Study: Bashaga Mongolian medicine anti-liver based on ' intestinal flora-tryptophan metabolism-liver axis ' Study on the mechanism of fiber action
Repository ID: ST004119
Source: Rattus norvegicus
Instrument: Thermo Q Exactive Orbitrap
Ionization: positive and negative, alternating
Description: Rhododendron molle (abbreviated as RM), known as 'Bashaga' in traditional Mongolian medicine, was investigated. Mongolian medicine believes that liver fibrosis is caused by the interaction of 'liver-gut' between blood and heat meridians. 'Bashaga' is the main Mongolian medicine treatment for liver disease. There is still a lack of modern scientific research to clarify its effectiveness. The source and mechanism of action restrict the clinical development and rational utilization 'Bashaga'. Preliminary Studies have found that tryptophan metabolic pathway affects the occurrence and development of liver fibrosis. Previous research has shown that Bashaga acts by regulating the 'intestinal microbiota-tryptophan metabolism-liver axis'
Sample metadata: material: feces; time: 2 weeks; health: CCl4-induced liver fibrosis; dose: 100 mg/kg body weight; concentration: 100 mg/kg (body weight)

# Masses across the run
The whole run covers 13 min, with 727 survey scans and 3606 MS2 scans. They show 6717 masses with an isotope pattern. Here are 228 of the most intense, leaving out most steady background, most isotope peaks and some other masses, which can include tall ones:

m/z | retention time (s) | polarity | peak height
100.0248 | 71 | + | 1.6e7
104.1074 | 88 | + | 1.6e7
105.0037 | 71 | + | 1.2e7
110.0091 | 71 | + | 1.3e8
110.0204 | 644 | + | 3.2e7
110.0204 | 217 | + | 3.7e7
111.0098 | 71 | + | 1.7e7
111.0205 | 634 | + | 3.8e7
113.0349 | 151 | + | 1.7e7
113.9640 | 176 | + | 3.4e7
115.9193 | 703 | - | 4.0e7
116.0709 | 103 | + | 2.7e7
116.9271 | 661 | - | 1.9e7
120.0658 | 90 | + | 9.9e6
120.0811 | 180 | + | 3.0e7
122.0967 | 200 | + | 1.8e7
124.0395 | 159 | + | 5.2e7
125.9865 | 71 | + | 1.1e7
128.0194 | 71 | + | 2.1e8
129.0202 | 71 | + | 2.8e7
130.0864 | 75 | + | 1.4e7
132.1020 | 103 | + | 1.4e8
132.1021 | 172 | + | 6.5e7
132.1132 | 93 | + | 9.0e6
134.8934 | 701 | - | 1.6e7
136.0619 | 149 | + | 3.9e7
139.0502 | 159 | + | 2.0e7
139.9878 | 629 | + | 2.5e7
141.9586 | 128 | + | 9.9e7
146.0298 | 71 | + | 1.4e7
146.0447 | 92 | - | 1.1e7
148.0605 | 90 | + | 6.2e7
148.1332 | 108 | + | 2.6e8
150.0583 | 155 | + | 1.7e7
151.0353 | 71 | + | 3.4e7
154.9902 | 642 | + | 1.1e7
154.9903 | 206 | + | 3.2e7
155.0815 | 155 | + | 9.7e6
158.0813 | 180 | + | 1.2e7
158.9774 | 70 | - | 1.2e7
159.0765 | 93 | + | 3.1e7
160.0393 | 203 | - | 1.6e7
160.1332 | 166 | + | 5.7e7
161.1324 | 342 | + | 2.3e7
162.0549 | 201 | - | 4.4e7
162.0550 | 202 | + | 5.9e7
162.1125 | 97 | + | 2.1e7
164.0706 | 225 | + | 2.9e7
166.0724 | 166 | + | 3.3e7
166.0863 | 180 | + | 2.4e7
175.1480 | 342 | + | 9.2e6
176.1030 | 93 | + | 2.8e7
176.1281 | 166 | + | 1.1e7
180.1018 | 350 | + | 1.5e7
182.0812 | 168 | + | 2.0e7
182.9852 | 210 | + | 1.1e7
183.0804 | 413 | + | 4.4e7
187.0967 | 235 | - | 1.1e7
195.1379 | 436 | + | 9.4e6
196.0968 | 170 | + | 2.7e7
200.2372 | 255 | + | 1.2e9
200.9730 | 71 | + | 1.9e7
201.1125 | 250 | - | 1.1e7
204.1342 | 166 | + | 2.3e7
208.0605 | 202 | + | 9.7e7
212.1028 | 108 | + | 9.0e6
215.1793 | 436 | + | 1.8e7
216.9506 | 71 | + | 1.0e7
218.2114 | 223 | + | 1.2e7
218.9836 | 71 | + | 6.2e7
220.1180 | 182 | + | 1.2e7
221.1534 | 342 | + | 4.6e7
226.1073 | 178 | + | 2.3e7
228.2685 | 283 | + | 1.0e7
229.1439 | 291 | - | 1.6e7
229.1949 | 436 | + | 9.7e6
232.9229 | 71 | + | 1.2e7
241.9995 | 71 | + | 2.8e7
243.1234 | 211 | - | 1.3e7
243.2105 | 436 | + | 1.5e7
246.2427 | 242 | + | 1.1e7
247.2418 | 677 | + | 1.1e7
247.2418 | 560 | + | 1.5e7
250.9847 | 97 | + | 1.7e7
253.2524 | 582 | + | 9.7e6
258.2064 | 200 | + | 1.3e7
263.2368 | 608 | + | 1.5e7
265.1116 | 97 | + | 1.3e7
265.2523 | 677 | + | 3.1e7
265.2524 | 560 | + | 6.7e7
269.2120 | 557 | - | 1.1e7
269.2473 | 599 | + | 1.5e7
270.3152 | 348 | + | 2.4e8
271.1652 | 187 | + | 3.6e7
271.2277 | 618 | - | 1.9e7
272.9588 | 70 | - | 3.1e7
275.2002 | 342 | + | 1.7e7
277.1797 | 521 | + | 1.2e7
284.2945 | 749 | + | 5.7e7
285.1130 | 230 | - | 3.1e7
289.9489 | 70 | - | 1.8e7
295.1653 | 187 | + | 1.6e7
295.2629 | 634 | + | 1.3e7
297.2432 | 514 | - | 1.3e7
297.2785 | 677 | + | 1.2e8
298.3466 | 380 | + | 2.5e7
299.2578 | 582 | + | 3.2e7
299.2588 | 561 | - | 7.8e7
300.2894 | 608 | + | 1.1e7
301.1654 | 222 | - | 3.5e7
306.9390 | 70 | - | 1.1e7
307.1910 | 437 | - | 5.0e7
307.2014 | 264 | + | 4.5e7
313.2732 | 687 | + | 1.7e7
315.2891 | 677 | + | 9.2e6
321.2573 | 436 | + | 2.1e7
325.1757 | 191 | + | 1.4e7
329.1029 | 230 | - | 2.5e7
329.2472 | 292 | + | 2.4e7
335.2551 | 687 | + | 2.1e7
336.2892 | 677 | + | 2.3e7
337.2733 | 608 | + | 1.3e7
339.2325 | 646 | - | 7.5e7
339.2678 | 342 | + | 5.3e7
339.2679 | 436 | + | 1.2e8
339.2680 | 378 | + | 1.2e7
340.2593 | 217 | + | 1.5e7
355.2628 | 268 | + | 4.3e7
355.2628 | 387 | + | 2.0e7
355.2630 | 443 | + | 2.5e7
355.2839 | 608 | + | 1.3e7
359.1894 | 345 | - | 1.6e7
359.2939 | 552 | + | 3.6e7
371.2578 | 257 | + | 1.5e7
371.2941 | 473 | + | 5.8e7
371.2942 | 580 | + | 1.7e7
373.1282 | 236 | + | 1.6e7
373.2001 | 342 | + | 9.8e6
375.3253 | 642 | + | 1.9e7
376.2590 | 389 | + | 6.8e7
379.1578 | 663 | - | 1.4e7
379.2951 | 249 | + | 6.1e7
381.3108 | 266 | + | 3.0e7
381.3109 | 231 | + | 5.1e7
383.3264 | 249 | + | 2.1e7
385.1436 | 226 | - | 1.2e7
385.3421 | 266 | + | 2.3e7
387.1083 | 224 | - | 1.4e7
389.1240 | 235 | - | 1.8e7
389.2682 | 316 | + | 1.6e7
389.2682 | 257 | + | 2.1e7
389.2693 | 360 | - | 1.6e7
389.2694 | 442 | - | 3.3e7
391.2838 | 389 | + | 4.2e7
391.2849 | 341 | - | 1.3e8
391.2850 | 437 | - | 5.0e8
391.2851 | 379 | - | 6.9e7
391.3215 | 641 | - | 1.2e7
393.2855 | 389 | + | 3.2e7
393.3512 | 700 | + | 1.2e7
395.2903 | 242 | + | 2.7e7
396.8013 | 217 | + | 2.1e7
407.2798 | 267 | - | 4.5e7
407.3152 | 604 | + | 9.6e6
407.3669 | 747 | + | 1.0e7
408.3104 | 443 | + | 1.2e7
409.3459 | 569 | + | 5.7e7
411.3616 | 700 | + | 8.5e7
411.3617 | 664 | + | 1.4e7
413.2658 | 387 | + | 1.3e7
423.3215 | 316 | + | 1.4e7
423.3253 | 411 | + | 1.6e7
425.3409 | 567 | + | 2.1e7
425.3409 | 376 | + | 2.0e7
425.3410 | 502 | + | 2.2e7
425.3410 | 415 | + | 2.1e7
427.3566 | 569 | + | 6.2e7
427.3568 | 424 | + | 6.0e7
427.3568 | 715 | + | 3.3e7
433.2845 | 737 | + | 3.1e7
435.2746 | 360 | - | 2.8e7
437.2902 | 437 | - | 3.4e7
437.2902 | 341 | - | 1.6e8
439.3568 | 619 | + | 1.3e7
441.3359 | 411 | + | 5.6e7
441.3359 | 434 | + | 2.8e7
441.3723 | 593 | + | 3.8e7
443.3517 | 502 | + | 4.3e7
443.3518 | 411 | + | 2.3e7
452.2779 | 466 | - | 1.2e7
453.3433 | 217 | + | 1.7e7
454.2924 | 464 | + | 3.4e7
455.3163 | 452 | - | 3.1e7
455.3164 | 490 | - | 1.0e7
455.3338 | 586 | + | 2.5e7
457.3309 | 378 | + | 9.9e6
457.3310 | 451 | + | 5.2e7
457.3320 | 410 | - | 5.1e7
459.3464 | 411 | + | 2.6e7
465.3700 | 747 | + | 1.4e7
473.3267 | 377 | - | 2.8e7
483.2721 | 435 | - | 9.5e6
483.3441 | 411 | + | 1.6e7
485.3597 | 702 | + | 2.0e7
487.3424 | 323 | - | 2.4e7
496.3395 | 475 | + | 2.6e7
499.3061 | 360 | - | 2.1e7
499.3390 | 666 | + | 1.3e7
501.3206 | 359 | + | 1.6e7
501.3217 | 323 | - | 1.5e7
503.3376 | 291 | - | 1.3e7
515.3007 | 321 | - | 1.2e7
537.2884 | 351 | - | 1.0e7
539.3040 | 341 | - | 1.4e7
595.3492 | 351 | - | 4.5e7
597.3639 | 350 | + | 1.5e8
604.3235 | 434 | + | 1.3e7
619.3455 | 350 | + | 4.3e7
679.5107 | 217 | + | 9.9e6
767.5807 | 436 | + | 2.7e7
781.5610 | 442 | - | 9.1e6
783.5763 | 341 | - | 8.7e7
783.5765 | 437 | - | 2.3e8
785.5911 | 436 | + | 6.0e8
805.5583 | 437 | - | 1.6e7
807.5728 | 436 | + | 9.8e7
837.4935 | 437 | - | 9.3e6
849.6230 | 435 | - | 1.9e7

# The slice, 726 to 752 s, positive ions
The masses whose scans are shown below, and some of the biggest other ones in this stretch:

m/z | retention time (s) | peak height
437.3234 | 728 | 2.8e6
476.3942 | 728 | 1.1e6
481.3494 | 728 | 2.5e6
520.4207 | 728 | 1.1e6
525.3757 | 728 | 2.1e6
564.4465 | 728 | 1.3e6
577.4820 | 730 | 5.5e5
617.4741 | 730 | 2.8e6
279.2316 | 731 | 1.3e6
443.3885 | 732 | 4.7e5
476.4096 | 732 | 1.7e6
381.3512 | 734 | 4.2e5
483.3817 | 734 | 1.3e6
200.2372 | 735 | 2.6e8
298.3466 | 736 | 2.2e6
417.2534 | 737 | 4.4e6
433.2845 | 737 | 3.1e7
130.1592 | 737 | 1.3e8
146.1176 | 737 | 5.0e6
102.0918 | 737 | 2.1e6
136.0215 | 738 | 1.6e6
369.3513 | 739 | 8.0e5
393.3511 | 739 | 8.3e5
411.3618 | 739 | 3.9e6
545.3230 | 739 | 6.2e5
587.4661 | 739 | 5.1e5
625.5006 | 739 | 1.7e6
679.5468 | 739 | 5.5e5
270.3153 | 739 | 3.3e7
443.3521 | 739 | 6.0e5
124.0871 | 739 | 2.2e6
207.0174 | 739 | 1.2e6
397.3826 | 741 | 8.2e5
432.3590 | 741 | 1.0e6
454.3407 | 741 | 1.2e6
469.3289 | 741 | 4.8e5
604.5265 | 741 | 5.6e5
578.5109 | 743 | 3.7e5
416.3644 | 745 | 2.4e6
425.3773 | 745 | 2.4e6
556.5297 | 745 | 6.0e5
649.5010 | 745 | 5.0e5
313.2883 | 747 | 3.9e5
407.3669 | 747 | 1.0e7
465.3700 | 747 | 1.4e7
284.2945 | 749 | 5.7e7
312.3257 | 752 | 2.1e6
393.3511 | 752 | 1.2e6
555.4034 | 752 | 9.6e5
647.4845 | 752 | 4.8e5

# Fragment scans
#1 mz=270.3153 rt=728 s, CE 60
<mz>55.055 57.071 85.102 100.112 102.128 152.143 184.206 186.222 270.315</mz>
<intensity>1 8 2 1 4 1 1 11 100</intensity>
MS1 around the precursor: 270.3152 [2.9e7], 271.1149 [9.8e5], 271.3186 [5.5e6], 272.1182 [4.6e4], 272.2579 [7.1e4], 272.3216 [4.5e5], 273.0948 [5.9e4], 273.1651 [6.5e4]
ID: Composition C18H40N+; not identified further. Class: Organonitrogen compounds.
Peak assignments: 270.315 = C18H40N+ (precursor); 186.222 = C12H28N+ loss of C6H12; 184.206 = C12H26N+ loss of C6H14; 102.128 = C6H16N+; 100.112 = C6H14N+; 85.102 = C6H13+; 57.071 = C4H9+; 55.055 = C4H7+

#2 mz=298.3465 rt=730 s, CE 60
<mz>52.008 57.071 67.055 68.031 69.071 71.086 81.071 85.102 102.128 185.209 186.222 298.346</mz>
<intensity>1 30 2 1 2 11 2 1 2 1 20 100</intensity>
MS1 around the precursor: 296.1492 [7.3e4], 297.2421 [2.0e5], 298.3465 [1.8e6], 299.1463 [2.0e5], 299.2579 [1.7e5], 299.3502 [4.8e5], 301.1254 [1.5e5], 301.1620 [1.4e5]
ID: Composition C20H44N+; not identified further. Class: Organonitrogen compounds.
Peak assignments: 298.346 = C20H44N+ (precursor); 186.222 = C12H28N+; 102.128 = C6H16N+; 71.086 = C5H11+; 69.071 = C5H9+; 57.071 = C4H9+

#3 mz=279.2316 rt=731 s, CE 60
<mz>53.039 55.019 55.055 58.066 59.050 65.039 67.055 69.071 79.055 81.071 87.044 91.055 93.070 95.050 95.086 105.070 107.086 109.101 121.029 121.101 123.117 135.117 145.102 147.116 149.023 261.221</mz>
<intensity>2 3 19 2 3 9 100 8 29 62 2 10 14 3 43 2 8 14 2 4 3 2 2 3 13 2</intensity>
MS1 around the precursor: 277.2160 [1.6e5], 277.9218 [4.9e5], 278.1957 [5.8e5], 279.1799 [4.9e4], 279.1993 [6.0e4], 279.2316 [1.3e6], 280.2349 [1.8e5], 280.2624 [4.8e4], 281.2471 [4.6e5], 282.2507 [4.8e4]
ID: Composition C18H31O2+; not identified further. Class: Fatty Acyls.
Peak assignments: 121.101 = C9H13+; 109.101 = C8H13+; 107.086 = C8H11+; 95.086 = C7H11+; 93.070 = C7H9+; 91.055 = C7H7+; 81.071 = C6H9+; 79.055 = C6H7+; 69.071 = C5H9+; 67.055 = C5H7+; 65.039 = C5H5+; 55.055 = C4H7+

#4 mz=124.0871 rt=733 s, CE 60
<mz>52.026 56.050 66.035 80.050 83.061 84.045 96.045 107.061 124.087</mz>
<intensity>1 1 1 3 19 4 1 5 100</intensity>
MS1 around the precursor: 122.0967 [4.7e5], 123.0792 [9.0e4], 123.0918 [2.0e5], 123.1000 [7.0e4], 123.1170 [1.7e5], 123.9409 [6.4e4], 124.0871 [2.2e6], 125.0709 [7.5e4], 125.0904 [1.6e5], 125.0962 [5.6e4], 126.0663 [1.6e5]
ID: Composition C6H10N3+; not identified further.
Peak assignments: 124.087 = C6H10N3+ (precursor); 107.061 = C6H7N2+ loss of NH3; 83.061 = C4H7N2+ loss of C2H3N; 80.050 = C5H6N+ loss of CH4N2; 66.035 = C4H4N+ loss of C2H6N2

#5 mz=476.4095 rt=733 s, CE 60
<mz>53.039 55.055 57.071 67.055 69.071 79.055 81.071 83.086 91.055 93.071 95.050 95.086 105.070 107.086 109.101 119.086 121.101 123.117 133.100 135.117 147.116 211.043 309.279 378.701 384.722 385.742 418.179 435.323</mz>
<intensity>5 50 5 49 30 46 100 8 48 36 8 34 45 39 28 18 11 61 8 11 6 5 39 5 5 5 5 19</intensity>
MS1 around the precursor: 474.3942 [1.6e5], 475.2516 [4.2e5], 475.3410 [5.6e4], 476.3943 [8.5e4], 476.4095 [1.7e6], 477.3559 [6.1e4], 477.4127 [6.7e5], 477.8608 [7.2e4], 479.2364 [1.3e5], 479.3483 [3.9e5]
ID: Likely formula C30H50O3 ([M+NH4]+, ion C30H54NO3+).
Peak assignments: 135.117 = C10H15+; 123.117 = C9H15+; 121.101 = C9H13+; 119.086 = C9H11+; 109.101 = C8H13+; 107.086 = C8H11+; 105.070 = C8H9+; 95.086 = C7H11+; 95.050 = C6H7O+; 93.071 = C7H9+; 91.055 = C7H7+; 83.086 = C6H11+; 81.071 = C6H9+; 79.055 = C6H7+; 69.071 = C5H9+; 67.055 = C5H7+; 57.071 = C4H9+; 55.055 = C4H7+; 53.039 = C4H5+

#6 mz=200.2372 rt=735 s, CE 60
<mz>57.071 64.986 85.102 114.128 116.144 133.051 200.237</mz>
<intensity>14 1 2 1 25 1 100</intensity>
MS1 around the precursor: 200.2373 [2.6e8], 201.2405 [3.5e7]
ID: Composition C13H30N+; not identified further. Class: Organonitrogen compounds.
Peak assignments: 200.237 = C13H30N+ (precursor); 116.144 = C7H18N+ loss of C6H12; 114.128 = C7H16N+ loss of C6H14; 85.102 = C6H13+; 57.071 = C4H9+

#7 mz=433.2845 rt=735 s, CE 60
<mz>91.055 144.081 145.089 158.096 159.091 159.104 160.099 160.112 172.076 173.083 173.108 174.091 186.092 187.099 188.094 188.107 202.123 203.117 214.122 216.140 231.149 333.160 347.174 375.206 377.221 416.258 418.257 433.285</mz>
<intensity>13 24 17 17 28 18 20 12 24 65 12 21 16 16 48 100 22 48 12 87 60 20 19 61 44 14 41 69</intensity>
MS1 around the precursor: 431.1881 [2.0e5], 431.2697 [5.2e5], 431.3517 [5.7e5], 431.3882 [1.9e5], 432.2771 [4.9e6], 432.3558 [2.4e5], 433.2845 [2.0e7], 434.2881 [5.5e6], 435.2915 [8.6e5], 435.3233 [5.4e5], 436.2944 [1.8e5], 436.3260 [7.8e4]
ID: [M+H]+ of C28H36N2O2, probably CCOc1ccc2c(c1)C(C)=CC(C)(C)N2c1cc(OCC)cc2c1NC(C)(C)C=C2C.
Peak assignments: 433.285 = C28H37N2O2+ (precursor); 216.140 = C14H18NO+; 202.123 = C13H16NO+; 188.107 = C12H14NO+; 187.099 = C12H13NO+•; 186.092 = C12H12NO+; 173.108 = C11H13N2+; 173.083 = C11H11NO+•; 172.076 = C11H10NO+; 160.112 = C11H14N+; 160.099 = C10H12N2+•; 159.104 = C11H13N+•; 159.091 = C10H11N2+; 145.089 = C10H11N+•; 144.081 = C10H10N+; 91.055 = C7H7+
Chance of each structure for C28H36N2O2 [M+H]+: CCOc1ccc2c(c1)C(C)=CC(C)(C)N2c1cc(OCC)cc2c1NC(C)(C)C=C2C 73%; not listed 27%

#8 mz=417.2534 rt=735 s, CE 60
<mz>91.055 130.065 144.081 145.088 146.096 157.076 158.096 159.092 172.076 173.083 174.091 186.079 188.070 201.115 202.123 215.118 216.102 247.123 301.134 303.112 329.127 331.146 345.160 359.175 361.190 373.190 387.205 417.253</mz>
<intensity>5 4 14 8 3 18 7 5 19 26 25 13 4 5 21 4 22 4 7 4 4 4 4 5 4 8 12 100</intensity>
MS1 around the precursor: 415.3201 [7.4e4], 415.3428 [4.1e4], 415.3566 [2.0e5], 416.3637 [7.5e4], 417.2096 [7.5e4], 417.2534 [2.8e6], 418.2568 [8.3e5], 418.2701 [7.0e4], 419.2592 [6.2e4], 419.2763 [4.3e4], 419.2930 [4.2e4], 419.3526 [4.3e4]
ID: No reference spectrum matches. No formula scored well. By mass alone: 157.076 C10H9N2+, 91.055 C7H7+. Often a marker: 91.055 (benzyl or tropylium); isomers are possible.

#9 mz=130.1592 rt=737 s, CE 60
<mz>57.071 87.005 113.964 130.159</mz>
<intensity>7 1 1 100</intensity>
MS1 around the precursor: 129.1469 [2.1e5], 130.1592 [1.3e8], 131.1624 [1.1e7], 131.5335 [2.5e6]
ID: Composition C8H20N+; not identified further. Class: Organonitrogen compounds.
Peak assignments: 130.159 = C8H20N+ (precursor); 57.071 = C4H9+ loss of C4H11N

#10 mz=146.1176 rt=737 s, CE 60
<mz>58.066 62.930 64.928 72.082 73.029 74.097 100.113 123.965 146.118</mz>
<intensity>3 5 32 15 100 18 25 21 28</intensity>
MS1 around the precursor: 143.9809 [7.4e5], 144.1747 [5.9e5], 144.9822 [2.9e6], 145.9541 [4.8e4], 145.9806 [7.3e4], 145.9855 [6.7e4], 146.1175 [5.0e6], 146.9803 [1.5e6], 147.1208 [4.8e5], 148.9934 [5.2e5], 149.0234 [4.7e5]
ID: Composition C7H16NO2+; not identified further.
Peak assignments: 146.118 = C7H16NO2+ (precursor); 100.113 = C6H14N+ loss of CH2O2; 74.097 = C4H12N+ loss of C3H4O2; 73.029 = C3H5O2+ loss of C4H11N; 72.082 = C4H10N+ loss of C3H6O2

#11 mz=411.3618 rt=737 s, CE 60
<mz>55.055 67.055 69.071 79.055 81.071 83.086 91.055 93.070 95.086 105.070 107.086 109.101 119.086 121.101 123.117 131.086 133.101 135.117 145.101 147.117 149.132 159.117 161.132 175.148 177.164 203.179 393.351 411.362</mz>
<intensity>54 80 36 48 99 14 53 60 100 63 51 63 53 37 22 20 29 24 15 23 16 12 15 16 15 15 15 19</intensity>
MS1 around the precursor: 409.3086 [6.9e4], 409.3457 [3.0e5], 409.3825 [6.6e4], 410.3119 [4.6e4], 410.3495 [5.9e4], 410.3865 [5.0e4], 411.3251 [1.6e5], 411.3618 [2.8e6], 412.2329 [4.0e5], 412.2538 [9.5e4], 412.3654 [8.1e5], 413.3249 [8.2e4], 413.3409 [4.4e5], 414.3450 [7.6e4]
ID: Composition C29H47O+; not identified further.
Peak assignments: 411.362 = C29H47O+ (precursor); 203.179 = C15H23+; 177.164 = C13H21+; 175.148 = C13H19+; 161.132 = C12H17+; 159.117 = C12H15+; 149.132 = C11H17+; 147.117 = C11H15+; 145.101 = C11H13+; 135.117 = C10H15+; 133.101 = C10H13+; 131.086 = C10H11+; 123.117 = C9H15+; 121.101 = C9H13+; 119.086 = C9H11+; 109.101 = C8H13+; 107.086 = C8H11+; 105.070 = C8H9+; 95.086 = C7H11+; 93.070 = C7H9+; 91.055 = C7H7+; 83.086 = C6H11+; 81.071 = C6H9+; 79.055 = C6H7+; 69.071 = C5H9+; 67.055 = C5H7+; 55.055 = C4H7+

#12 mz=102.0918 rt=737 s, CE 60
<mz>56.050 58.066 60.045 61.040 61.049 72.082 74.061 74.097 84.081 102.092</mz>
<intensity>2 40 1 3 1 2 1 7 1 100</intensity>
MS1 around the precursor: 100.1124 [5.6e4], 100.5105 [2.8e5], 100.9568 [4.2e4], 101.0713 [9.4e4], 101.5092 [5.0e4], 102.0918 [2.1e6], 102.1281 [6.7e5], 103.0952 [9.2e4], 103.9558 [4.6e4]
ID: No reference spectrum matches. No formula scored well. Losses from the precursor: CO to 74.097. By mass alone: 74.097 C4H12N+.

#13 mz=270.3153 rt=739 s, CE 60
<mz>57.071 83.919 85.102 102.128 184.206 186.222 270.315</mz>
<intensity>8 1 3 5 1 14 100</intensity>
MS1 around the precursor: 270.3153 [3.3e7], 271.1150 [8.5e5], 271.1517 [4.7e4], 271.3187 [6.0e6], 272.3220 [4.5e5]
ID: Composition C18H40N+; not identified further. Class: Organonitrogen compounds.
Peak assignments: 270.315 = C18H40N+ (precursor); 186.222 = C12H28N+ loss of C6H12; 184.206 = C12H26N+ loss of C6H14; 102.128 = C6H16N+; 85.102 = C6H13+; 57.071 = C4H9+

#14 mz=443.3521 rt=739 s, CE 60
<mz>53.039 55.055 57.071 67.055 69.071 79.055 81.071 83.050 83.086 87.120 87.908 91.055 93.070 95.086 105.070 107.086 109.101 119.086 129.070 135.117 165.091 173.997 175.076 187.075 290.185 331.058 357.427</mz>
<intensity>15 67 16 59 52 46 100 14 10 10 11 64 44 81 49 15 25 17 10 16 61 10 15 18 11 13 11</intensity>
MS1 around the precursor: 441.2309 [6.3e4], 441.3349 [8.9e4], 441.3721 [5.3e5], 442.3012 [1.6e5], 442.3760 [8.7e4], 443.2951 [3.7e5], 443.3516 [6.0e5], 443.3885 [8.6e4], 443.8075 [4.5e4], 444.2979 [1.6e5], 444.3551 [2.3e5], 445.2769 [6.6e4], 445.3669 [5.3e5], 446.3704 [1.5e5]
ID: Likely formula C29H46O3 ([M+H]+, ion C29H47O3+).
Peak assignments: 187.075 = C12H11O2+; 175.076 = C11H11O2+; 165.091 = C10H13O2+; 135.117 = C10H15+; 129.070 = C10H9+; 119.086 = C9H11+; 109.101 = C8H13+; 107.086 = C8H11+; 105.070 = C8H9+; 95.086 = C7H11+; 93.070 = C7H9+; 91.055 = C7H7+; 83.086 = C6H11+; 83.050 = C5H7O+; 81.071 = C6H9+; 79.055 = C6H7+; 69.071 = C5H9+; 67.055 = C5H7+; 57.071 = C4H9+; 55.055 = C4H7+; 53.039 = C4H5+

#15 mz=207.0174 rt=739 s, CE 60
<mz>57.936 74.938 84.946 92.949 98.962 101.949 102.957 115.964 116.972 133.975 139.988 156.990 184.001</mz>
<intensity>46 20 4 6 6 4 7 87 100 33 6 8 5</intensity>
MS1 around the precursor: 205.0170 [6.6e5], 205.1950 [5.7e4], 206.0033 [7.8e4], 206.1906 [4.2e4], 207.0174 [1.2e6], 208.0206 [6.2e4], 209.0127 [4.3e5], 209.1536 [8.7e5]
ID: Reads as inorganic or metal-containing ion.

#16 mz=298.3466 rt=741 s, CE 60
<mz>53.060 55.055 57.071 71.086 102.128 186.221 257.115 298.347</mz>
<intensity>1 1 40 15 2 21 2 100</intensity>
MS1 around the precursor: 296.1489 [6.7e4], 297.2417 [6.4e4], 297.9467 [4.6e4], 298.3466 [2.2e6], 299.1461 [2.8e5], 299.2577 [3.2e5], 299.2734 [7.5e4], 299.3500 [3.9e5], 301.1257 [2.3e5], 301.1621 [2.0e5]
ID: Composition C20H44N+; not identified further. Class: Organonitrogen compounds.
Peak assignments: 298.347 = C20H44N+ (precursor); 186.221 = C12H28N+; 102.128 = C6H16N+; 71.086 = C5H11+; 57.071 = C4H9+

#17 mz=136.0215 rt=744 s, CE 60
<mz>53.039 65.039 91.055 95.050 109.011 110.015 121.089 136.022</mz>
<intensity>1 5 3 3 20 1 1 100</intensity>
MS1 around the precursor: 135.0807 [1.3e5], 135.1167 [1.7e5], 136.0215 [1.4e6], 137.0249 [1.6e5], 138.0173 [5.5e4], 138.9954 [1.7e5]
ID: Composition C7H6NS+; not identified further. Class: Benzothiazoles.
Peak assignments: 136.022 = C7H6NS+ (precursor); 109.011 = C6H5S+ loss of HCN; 65.039 = C5H5+ loss of C2HNS

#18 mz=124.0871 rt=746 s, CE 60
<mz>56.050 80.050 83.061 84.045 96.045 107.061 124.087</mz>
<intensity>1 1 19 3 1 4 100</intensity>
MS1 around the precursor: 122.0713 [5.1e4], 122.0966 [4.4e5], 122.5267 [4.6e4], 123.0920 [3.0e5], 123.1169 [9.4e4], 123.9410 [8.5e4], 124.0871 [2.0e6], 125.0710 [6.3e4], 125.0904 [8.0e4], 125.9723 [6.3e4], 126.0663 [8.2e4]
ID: Composition C6H10N3+; not identified further.
Peak assignments: 124.087 = C6H10N3+ (precursor); 107.061 = C6H7N2+ loss of NH3; 83.061 = C4H7N2+ loss of C2H3N; 80.050 = C5H6N+ loss of CH4N2

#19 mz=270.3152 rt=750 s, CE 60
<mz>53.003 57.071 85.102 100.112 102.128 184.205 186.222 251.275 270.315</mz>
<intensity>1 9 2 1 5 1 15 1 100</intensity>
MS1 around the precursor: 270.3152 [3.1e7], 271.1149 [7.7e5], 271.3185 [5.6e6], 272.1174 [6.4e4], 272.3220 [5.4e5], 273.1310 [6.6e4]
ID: Composition C18H40N+; not identified further. Class: Organonitrogen compounds.
Peak assignments: 270.315 = C18H40N+ (precursor); 186.222 = C12H28N+ loss of C6H12; 102.128 = C6H16N+; 100.112 = C6H14N+; 85.102 = C6H13+; 57.071 = C4H9+

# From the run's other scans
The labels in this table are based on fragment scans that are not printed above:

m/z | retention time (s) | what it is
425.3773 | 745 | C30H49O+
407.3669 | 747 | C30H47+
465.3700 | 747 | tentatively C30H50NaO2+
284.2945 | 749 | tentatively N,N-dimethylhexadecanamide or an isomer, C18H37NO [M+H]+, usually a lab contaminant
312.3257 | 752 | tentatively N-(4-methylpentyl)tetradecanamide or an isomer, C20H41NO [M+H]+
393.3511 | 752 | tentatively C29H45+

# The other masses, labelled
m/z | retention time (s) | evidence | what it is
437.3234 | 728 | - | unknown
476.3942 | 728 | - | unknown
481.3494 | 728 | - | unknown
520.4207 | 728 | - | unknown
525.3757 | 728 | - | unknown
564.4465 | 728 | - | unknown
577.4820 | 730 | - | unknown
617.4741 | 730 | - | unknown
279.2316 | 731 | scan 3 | C18H31O2+
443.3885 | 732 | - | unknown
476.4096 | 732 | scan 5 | probably C30H50O3 [M+NH4]+
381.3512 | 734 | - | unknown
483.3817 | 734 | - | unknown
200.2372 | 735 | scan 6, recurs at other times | C13H30N+ (perhaps background, or a peak's tail)
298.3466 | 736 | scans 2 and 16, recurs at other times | C20H44N+ (perhaps background, or a peak's tail)
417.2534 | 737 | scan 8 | unknown
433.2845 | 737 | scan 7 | likely CCOc1ccc2c(c1)C(C)=CC(C)(C)N2c1cc(OCC)cc2c1NC(C)(C)C=C2C, C28H36N2O2 [M+H]+, usually a lab contaminant
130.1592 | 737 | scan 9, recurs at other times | C8H20N+ (perhaps background, or a peak's tail)
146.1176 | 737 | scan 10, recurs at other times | C7H16NO2+ (perhaps background, or a peak's tail)
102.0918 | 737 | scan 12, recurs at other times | unknown (perhaps background, or a peak's tail)
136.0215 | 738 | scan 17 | C7H6NS+
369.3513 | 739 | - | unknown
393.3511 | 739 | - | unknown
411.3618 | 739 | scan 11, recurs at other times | C29H47O+ (perhaps background, or a peak's tail)
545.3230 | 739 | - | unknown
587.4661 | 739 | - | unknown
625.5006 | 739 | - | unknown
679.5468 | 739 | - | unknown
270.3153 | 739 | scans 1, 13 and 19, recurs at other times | C18H40N+ (perhaps background, or a peak's tail)
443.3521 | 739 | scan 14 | probably C29H46O3 [M+H]+
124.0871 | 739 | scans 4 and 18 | C6H10N3+
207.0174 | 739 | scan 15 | probably an inorganic or metal-containing ion
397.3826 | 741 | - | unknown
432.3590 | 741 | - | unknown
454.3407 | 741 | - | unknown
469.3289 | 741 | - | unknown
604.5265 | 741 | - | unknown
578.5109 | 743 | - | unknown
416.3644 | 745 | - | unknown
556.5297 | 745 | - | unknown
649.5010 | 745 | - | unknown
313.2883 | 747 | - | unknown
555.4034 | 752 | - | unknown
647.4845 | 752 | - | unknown